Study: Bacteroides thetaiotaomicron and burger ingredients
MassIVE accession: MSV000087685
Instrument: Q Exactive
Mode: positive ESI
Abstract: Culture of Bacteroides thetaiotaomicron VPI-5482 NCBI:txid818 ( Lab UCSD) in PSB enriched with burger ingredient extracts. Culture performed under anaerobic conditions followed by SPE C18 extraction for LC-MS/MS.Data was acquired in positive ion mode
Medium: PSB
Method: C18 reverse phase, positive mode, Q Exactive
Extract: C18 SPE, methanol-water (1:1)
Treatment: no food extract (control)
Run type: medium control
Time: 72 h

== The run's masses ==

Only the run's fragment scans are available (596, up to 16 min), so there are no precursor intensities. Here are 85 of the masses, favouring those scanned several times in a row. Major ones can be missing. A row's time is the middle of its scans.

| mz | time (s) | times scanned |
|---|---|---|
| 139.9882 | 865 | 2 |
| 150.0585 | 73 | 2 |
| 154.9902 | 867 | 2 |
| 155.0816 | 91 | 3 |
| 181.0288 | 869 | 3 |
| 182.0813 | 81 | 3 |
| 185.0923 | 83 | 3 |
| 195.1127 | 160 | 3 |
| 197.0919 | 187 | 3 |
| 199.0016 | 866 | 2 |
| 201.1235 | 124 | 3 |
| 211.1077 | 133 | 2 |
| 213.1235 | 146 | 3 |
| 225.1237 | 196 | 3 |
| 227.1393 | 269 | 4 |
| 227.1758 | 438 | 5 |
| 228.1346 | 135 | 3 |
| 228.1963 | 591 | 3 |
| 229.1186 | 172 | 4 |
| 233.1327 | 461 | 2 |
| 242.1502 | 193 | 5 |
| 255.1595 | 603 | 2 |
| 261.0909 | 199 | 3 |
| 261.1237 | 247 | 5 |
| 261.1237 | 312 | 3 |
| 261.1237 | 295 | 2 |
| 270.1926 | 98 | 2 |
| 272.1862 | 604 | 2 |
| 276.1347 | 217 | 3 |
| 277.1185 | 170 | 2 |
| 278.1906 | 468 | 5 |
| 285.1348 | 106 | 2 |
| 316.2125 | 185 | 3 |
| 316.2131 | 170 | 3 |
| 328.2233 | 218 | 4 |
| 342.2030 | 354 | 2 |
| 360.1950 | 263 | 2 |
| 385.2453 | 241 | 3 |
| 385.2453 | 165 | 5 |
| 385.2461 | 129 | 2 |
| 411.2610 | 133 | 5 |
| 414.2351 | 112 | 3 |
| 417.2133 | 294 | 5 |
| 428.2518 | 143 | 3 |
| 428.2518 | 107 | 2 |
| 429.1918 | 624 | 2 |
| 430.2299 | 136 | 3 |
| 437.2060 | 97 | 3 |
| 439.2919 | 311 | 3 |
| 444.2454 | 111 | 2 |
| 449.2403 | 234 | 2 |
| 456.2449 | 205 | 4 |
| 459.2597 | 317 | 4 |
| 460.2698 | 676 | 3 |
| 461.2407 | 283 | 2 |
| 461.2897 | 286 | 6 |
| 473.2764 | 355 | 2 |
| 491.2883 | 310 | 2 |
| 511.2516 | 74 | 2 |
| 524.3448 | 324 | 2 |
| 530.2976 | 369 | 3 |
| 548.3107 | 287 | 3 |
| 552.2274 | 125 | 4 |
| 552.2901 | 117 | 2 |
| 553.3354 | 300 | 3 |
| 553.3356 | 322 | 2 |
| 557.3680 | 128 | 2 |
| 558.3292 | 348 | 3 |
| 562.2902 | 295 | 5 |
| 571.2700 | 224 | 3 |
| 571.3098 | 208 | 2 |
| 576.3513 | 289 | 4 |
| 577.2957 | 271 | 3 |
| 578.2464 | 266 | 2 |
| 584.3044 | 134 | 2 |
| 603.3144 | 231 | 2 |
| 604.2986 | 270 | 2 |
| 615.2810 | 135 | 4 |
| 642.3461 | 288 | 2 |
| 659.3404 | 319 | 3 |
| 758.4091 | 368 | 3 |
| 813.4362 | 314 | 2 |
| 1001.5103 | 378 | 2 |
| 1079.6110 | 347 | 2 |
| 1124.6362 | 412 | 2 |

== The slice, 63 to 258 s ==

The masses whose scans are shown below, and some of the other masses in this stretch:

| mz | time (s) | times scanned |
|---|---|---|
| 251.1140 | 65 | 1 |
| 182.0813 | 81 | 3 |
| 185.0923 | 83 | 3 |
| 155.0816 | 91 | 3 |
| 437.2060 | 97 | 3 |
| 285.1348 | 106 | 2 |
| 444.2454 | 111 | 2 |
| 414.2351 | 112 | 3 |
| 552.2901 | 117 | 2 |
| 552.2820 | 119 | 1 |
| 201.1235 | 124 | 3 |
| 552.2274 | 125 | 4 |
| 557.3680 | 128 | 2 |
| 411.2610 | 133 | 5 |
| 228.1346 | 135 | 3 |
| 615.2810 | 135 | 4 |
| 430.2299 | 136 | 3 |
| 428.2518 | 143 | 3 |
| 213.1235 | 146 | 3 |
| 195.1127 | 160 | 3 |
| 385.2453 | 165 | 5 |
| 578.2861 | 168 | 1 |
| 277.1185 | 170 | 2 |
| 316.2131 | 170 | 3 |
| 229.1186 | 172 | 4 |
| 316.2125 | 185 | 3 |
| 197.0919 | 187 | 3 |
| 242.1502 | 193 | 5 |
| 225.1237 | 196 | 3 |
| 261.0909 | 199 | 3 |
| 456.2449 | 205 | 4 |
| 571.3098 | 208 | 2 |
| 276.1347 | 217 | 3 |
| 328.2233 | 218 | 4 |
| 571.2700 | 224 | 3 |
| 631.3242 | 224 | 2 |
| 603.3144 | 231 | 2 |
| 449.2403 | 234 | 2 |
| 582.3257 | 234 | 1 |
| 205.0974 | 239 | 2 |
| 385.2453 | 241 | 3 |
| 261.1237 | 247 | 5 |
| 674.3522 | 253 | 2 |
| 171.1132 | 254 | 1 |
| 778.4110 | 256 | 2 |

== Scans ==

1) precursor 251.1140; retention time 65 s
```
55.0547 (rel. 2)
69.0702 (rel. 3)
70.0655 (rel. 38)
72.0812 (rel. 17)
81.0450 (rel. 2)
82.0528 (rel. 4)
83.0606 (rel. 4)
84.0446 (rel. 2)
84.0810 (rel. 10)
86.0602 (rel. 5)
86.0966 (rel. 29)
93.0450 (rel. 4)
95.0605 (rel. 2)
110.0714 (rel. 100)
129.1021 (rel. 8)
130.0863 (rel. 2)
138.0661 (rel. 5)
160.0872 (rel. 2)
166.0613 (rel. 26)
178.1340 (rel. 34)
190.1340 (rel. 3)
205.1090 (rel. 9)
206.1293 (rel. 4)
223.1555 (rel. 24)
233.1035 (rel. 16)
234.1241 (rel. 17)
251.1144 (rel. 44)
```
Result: C11H15N4O3+; most likely C11H14N4O3 as [M+H]+. No structure assigned. Likely class: Carboxylic acids and derivatives.
Assigned peaks:
251.1144 precursor
233.1035 C11H13N4O2+ loss of H2O
205.1090 C10H13N4O+ loss of CH2O2
166.0613 C7H8N3O2+ loss of C4H7NO
138.0661 C6H8N3O+ loss of C5H7NO2
110.0714 C5H8N3+ loss of C6H7NO3
86.0966 C5H12N+ loss of C6H3N3O3
86.0602 C4H8NO+ loss of C7H7N3O2
84.0810 C5H10N+ loss of C6H5N3O3
72.0812 C4H10N+ loss of C7H5N3O3
70.0655 C4H8N+ loss of C7H7N3O3

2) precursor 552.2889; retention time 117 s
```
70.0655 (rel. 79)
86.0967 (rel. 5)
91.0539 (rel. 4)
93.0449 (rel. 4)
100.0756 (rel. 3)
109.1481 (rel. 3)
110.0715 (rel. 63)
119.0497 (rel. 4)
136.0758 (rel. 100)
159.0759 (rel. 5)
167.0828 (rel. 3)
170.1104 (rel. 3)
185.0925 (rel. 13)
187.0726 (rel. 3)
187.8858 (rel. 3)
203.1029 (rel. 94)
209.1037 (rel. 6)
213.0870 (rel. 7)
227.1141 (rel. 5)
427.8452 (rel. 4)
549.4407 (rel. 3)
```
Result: By mass alone: 136.0758 C8H10NO+, 110.0715 C5H8N3+, 86.0967 C5H12N+, 70.0655 C4H8N+. Often a marker: 136.0758 (tyrosine immonium), 110.0715 (histidine immonium), 70.0655 (proline immonium); isomers are possible. No formula scored well. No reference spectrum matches.

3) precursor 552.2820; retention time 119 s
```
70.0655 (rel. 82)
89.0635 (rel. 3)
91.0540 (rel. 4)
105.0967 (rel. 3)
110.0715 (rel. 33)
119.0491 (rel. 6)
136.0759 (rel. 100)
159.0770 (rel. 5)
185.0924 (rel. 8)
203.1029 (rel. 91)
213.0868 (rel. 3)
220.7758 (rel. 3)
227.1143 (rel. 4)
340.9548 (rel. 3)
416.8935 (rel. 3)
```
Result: By mass alone: 159.0770 C6H11N2O3+, 136.0759 C8H10NO+, 110.0715 C5H8N3+, 70.0655 C4H8N+. Often a marker: 136.0759 (tyrosine immonium), 110.0715 (histidine immonium), 70.0655 (proline immonium); isomers are possible. Ranked ion formulas (unconfirmed): C29H38N5O6+, score 0.16. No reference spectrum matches.

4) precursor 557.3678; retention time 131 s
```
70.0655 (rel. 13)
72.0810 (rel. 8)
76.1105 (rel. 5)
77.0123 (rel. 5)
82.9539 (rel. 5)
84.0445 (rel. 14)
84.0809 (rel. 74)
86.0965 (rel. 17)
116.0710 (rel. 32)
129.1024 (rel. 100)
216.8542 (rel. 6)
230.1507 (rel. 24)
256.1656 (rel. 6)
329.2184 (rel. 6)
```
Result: C26H49N6O7+; most likely C26H48N6O7 as [M+H]+. No structure assigned. A better scan would help confirm this.
Possible structures for C26H48N6O7 [M+H]+ (probability):
CCC(C)C(NC(=O)C(NC(=O)C(CCCCN)NC(=O)C(N)C(C)O)C(C)C)C(=O)N1CCCC1C(=O)O, p=12%
none of these, p=88%
Assigned peaks:
329.2184 C15H29N4O4+
256.1656 C12H22N3O3+
230.1507 C10H20N3O3+
129.1024 C6H13N2O+
116.0710 C5H10NO2+
86.0965 C5H12N+
84.0809 C5H10N+
84.0445 C4H6NO+
72.0810 C4H10N+
70.0655 C4H8N+

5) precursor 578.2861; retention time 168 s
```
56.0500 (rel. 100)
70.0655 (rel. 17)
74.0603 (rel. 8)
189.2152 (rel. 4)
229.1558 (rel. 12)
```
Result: Tentative composition C24H44N5O9S+. A better scan would help confirm this.
Assigned peaks:
229.1558 C11H21N2O3+
74.0603 C3H8NO+
70.0655 C4H8N+
56.0500 C3H6N+

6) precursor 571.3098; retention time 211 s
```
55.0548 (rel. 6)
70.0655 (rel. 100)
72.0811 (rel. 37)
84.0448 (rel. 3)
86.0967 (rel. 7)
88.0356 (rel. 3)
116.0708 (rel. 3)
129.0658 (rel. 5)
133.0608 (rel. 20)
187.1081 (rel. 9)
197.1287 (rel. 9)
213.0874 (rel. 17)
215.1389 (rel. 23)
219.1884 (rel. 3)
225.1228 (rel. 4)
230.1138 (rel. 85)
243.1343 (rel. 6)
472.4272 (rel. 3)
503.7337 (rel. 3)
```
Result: By mass alone: 129.0658 C5H9N2O2+, 86.0967 C5H12N+, 72.0811 C4H10N+, 70.0655 C4H8N+, 55.0548 C4H7+. Often a marker: 70.0655 (proline immonium); isomers are possible. Ranked ion formulas (unconfirmed): C25H43N6O9+, score 0.15. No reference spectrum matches.

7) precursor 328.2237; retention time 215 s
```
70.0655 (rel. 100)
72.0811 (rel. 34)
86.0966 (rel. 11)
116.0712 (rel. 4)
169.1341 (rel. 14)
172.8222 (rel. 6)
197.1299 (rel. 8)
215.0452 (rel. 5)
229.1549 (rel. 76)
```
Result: Tentatively Diprotin B, CC(C)CC(NC(=O)C1CCCN1C(=O)C(N)C(C)C)C(=O)O or a related isomer (C16H29N3O4, [M+H]+).
Possible structures for C16H29N3O4 [M+H]+ (probability):
Diprotin B, CC(C)CC(NC(=O)C1CCCN1C(=O)C(N)C(C)C)C(=O)O, p=30%
CCC(C)C(NC(=O)C1CCCN1C(=O)C(N)C(C)C)C(=O)O, p=11%
none of these, p=59%
Assigned peaks:
229.1549 C11H21N2O3+ loss of C5H9NO
169.1341 C9H17N2O+ loss of C7H13NO3
116.0712 C5H10NO2+
86.0966 C5H12N+
72.0811 C4H10N+
70.0655 C4H8N+

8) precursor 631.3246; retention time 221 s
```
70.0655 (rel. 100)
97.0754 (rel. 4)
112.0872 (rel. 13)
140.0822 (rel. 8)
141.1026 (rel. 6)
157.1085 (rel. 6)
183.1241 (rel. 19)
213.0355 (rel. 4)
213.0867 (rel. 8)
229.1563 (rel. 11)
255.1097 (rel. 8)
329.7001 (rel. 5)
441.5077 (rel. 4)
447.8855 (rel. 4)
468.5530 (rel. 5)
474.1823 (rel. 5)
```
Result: C26H47N8O8S+; most likely C26H46N8O8S as [M+H]+. No structure assigned. A better scan would help confirm this.
Possible structures for C26H46N8O8S [M+H]+ (probability):
CSCCC(NC(=O)C(CC(=O)O)NC(=O)C(N)CCCNC(=N)N)C(=O)N1CCCC1C(=O)NC(CC(C)C)C(=O)O (in silico), p=10%
none of these, p=90%
Assigned peaks:
213.0867 C9H13N2O4+
213.0355 C4H9N2O8+
183.1241 C8H15N4O+
157.1085 C6H13N4O+
141.1026 C7H13N2O+
140.0822 C6H10N3O+
112.0872 C5H10N3+
97.0754 C5H9N2+
70.0655 C4H8N+

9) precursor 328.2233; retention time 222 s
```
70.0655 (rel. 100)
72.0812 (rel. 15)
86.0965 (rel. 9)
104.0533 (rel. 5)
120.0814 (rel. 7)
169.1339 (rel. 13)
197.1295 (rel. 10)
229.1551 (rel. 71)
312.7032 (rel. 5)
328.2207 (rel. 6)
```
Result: Tentatively Diprotin B, CC(C)CC(NC(=O)C1CCCN1C(=O)C(N)C(C)C)C(=O)O or a related isomer (C16H29N3O4, [M+H]+).
Possible structures for C16H29N3O4 [M+H]+ (probability):
Diprotin B, CC(C)CC(NC(=O)C1CCCN1C(=O)C(N)C(C)C)C(=O)O, p=30%
CCC(C)C(NC(=O)C1CCCN1C(=O)C(N)C(C)C)C(=O)O, p=11%
none of these, p=59%
Assigned peaks:
328.2207 precursor
229.1551 C11H21N2O3+ loss of C5H9NO
197.1295 C10H17N2O2+ loss of C6H13NO2
169.1339 C9H17N2O+ loss of C7H13NO3
120.0814 C8H10N+
86.0965 C5H12N+
72.0812 C4H10N+
70.0655 C4H8N+

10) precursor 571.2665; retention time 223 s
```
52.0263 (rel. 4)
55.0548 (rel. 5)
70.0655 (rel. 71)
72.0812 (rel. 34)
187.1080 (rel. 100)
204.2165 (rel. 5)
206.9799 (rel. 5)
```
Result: By mass alone: 72.0812 C4H10N+, 70.0655 C4H8N+, 55.0548 C4H7+. Often a marker: 70.0655 (proline immonium); isomers are possible. Ranked ion formulas (unconfirmed): C30H39N2O9+, score 0.13. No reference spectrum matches.

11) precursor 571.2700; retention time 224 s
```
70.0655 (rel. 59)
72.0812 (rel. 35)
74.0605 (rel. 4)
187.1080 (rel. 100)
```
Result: Tentative composition C24H39N6O10+.
Assigned peaks:
187.1080 C8H15N2O3+
74.0605 C3H8NO+
72.0812 C4H10N+
70.0655 C4H8N+

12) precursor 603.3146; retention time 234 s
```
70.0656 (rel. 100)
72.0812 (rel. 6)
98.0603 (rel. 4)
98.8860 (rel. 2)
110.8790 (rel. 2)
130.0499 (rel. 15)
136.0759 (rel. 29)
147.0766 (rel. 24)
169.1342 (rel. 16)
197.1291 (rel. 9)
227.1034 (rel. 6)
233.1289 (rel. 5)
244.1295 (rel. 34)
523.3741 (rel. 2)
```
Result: [M+H]+ of C29H42N6O8; probably CC(C)C(N)C(=O)N1CCCC1C(=O)NC(Cc1ccc(O)cc1)C(=O)N1CCCC1C(=O)NC(CCC(N)=O)C(=O)O or a near isomer.
Assigned peaks:
244.1295 C10H18N3O4+
233.1289 C13H17N2O2+
197.1291 C10H17N2O2+
169.1342 C9H17N2O+
147.0766 C5H11N2O3+
136.0759 C8H10NO+
130.0499 C5H8NO3+
98.0603 C5H8NO+
72.0812 C4H10N+
70.0656 C4H8N+

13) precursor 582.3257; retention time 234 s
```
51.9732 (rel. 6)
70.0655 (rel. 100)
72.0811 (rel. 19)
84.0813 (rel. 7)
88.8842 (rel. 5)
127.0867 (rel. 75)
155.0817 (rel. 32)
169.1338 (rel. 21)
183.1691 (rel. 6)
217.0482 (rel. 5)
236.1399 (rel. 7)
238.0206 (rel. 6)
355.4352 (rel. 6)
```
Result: C26H44N7O8+; most likely C26H43N7O8 as [M+H]+. No structure assigned.
Possible structures for C26H43N7O8 [M+H]+ (probability):
CC(C)C(NC(=O)C1CCCN1C(=O)CN)C(=O)NCC(=O)N1CCCC1C(=O)NC(C(=O)NCC(=O)O)C(C)C (in silico), p=18%
none of these, p=82%
Assigned peaks:
238.0206 C7H4N5O5+
236.1399 C12H18N3O2+
169.1338 C9H17N2O+
155.0817 C7H11N2O2+
127.0867 C6H11N2O+
84.0813 C5H10N+
72.0811 C4H10N+
70.0655 C4H8N+

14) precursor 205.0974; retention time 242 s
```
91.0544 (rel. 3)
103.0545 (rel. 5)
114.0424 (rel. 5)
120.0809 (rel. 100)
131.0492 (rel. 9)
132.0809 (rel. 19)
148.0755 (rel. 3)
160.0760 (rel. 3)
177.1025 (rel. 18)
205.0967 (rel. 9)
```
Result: Tentatively O=C1CNC(=O)C(Cc2ccccc2)N1 or a related isomer (C11H12N2O2, [M+H]+).
Assigned peaks:
205.0967 precursor
177.1025 C10H13N2O+ loss of CO
132.0809 C9H10N+ loss of C2H3NO2
131.0492 C9H7O+ loss of C2H6N2O
120.0809 C8H10N+ loss of C3H3NO2
103.0545 C8H7+ loss of C3H6N2O2

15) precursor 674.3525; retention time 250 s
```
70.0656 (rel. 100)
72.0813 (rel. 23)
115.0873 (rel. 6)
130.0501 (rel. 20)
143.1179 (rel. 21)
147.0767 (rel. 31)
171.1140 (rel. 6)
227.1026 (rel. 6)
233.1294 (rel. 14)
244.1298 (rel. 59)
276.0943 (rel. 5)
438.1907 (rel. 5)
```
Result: Tentatively CC(N)C(=O)NC(C(=O)N1CCCC1C(=O)NC(Cc1ccc(O)cc1)C(=O)N1CCCC1C(=O)NC(CCC(N)=O)C(=O)O)C(C)C or a related isomer (C32H47N7O9, [M+H]+).
Possible structures for C32H47N7O9 [M+H]+ (probability):
CC(N)C(=O)NC(C(=O)N1CCCC1C(=O)NC(Cc1ccc(O)cc1)C(=O)N1CCCC1C(=O)NC(CCC(N)=O)C(=O)O)C(C)C, p=37%
none of these, p=63%
Assigned peaks:
438.1907 C25H28NO6+
276.0943 C8H14N5O6+
233.1294 C13H17N2O2+
227.1026 C10H15N2O4+
147.0767 C5H11N2O3+
143.1179 C7H15N2O+
130.0501 C5H8NO3+
115.0873 C5H11N2O+
72.0813 C4H10N+
70.0656 C4H8N+

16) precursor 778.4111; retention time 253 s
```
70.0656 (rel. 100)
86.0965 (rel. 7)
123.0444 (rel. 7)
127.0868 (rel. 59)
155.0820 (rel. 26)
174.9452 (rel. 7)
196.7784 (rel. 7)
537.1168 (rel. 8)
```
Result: C35H56N9O11+; most likely C35H55N9O11 as [M+H]+. No structure assigned. Likely class: Polypeptides. A better scan would help confirm this.
Assigned peaks:
155.0820 C7H11N2O2+
127.0868 C6H11N2O+
123.0444 C7H7O2+
86.0965 C5H12N+
70.0656 C4H8N+

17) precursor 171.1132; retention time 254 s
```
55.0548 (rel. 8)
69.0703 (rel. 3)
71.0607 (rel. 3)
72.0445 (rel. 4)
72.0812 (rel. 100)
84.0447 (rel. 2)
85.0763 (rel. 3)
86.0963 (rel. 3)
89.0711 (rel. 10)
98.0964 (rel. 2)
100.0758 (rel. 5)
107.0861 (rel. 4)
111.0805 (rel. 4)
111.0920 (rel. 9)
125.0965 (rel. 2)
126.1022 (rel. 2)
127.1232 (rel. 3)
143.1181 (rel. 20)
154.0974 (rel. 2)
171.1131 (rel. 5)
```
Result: C8H15N2O2+; most likely C8H14N2O2 as [M+H]+. No structure assigned.
Possible structures for C8H14N2O2 [M+H]+ (probability):
2-methyl-5-propan-2-yl-2,5-dihydropyrazine-3,6-diol, CC1N=C(O)C(C(C)C)N=C1O, p=35%
none of these, p=65%
Assigned peaks:
171.1131 precursor
143.1181 C7H15N2O+ loss of CO
111.0920 C6H11N2+ loss of C2H4O2
100.0758 C5H10NO+ loss of C3H5NO
89.0711 C3H9N2O+ loss of C5H6O
72.0812 C4H10N+ loss of C4H5NO2
72.0445 C3H6NO+ loss of C5H9NO
55.0548 C4H7+ loss of C4H8N2O2

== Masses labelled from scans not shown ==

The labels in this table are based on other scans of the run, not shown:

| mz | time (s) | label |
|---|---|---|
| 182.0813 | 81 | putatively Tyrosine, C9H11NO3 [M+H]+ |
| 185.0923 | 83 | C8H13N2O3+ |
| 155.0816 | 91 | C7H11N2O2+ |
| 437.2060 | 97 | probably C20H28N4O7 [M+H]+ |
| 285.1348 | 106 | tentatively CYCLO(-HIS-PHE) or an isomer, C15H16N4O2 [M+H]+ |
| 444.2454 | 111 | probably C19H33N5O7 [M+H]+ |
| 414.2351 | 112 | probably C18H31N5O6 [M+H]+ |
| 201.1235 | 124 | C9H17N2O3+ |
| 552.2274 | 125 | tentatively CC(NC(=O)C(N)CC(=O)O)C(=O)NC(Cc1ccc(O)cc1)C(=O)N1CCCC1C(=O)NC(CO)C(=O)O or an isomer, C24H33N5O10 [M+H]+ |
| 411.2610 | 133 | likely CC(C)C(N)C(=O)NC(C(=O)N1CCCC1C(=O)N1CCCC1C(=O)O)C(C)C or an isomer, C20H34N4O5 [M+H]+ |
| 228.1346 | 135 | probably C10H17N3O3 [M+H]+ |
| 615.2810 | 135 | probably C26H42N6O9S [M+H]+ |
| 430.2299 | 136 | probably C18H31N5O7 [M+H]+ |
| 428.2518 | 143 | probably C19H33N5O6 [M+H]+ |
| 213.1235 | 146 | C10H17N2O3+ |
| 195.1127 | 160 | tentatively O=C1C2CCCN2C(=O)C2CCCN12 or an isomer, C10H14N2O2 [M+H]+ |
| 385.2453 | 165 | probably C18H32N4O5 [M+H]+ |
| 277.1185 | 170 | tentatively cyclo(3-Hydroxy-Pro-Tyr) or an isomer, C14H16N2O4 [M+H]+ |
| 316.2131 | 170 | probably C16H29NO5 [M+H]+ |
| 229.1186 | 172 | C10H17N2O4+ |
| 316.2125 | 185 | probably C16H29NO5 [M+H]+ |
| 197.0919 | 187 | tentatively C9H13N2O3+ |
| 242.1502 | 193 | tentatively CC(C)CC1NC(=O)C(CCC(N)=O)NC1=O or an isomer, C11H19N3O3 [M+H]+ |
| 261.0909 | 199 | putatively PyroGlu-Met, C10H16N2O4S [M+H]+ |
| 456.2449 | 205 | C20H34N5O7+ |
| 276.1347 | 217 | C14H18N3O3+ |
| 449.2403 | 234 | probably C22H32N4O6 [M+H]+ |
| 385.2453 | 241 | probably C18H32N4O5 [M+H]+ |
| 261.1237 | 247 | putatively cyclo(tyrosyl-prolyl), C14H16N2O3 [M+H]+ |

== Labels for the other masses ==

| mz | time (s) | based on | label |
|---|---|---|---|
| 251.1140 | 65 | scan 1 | probably C11H14N4O3 [M+H]+ |
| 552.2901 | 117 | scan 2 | unknown |
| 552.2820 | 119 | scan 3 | unknown |
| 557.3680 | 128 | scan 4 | probably C26H48N6O7 [M+H]+ |
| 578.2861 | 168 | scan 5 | tentatively C24H44N5O9S+ |
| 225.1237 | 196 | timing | probably [M+H-NH3]+ of the molecule that gives 242.1502 (tentatively CC(C)CC1NC(=O)C(CCC(N)=O)NC1=O or an isomer) |
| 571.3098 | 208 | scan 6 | unknown |
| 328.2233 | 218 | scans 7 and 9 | tentatively Diprotin B or an isomer, C16H29N3O4 [M+H]+ |
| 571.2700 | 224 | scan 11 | tentatively C24H39N6O10+ |
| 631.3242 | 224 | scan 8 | probably C26H46N8O8S [M+H]+ |
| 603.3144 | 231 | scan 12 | likely CC(C)C(N)C(=O)N1CCCC1C(=O)NC(Cc1ccc(O)cc1)C(=O)N1CCCC1C(=O)NC(CCC(N)=O)C(=O)O or an isomer, C29H42N6O8 [M+H]+ |
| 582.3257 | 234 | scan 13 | probably C26H43N7O8 [M+H]+ |
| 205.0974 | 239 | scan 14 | tentatively O=C1CNC(=O)C(Cc2ccccc2)N1 or an isomer, C11H12N2O2 [M+H]+ |
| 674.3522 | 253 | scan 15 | tentatively CC(N)C(=O)NC(C(=O)N1CCCC1C(=O)NC(Cc1ccc(O)cc1)C(=O)N1CCCC1C(=O)NC(CCC(N)=O)C(=O)O)C(C)C or an isomer, C32H47N7O9 [M+H]+ |
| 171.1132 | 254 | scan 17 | probably C8H14N2O2 [M+H]+ |
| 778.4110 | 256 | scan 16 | probably C35H55N9O11 [M+H]+ |

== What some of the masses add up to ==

- At 193 s, 2 masses probably come from one molecule, tentatively CC(C)CC1NC(=O)C(CCC(N)=O)NC1=O or an isomer (C11H19N3O3): 242.1502 [M+H]+ and 225.1237 [M+H-NH3]+.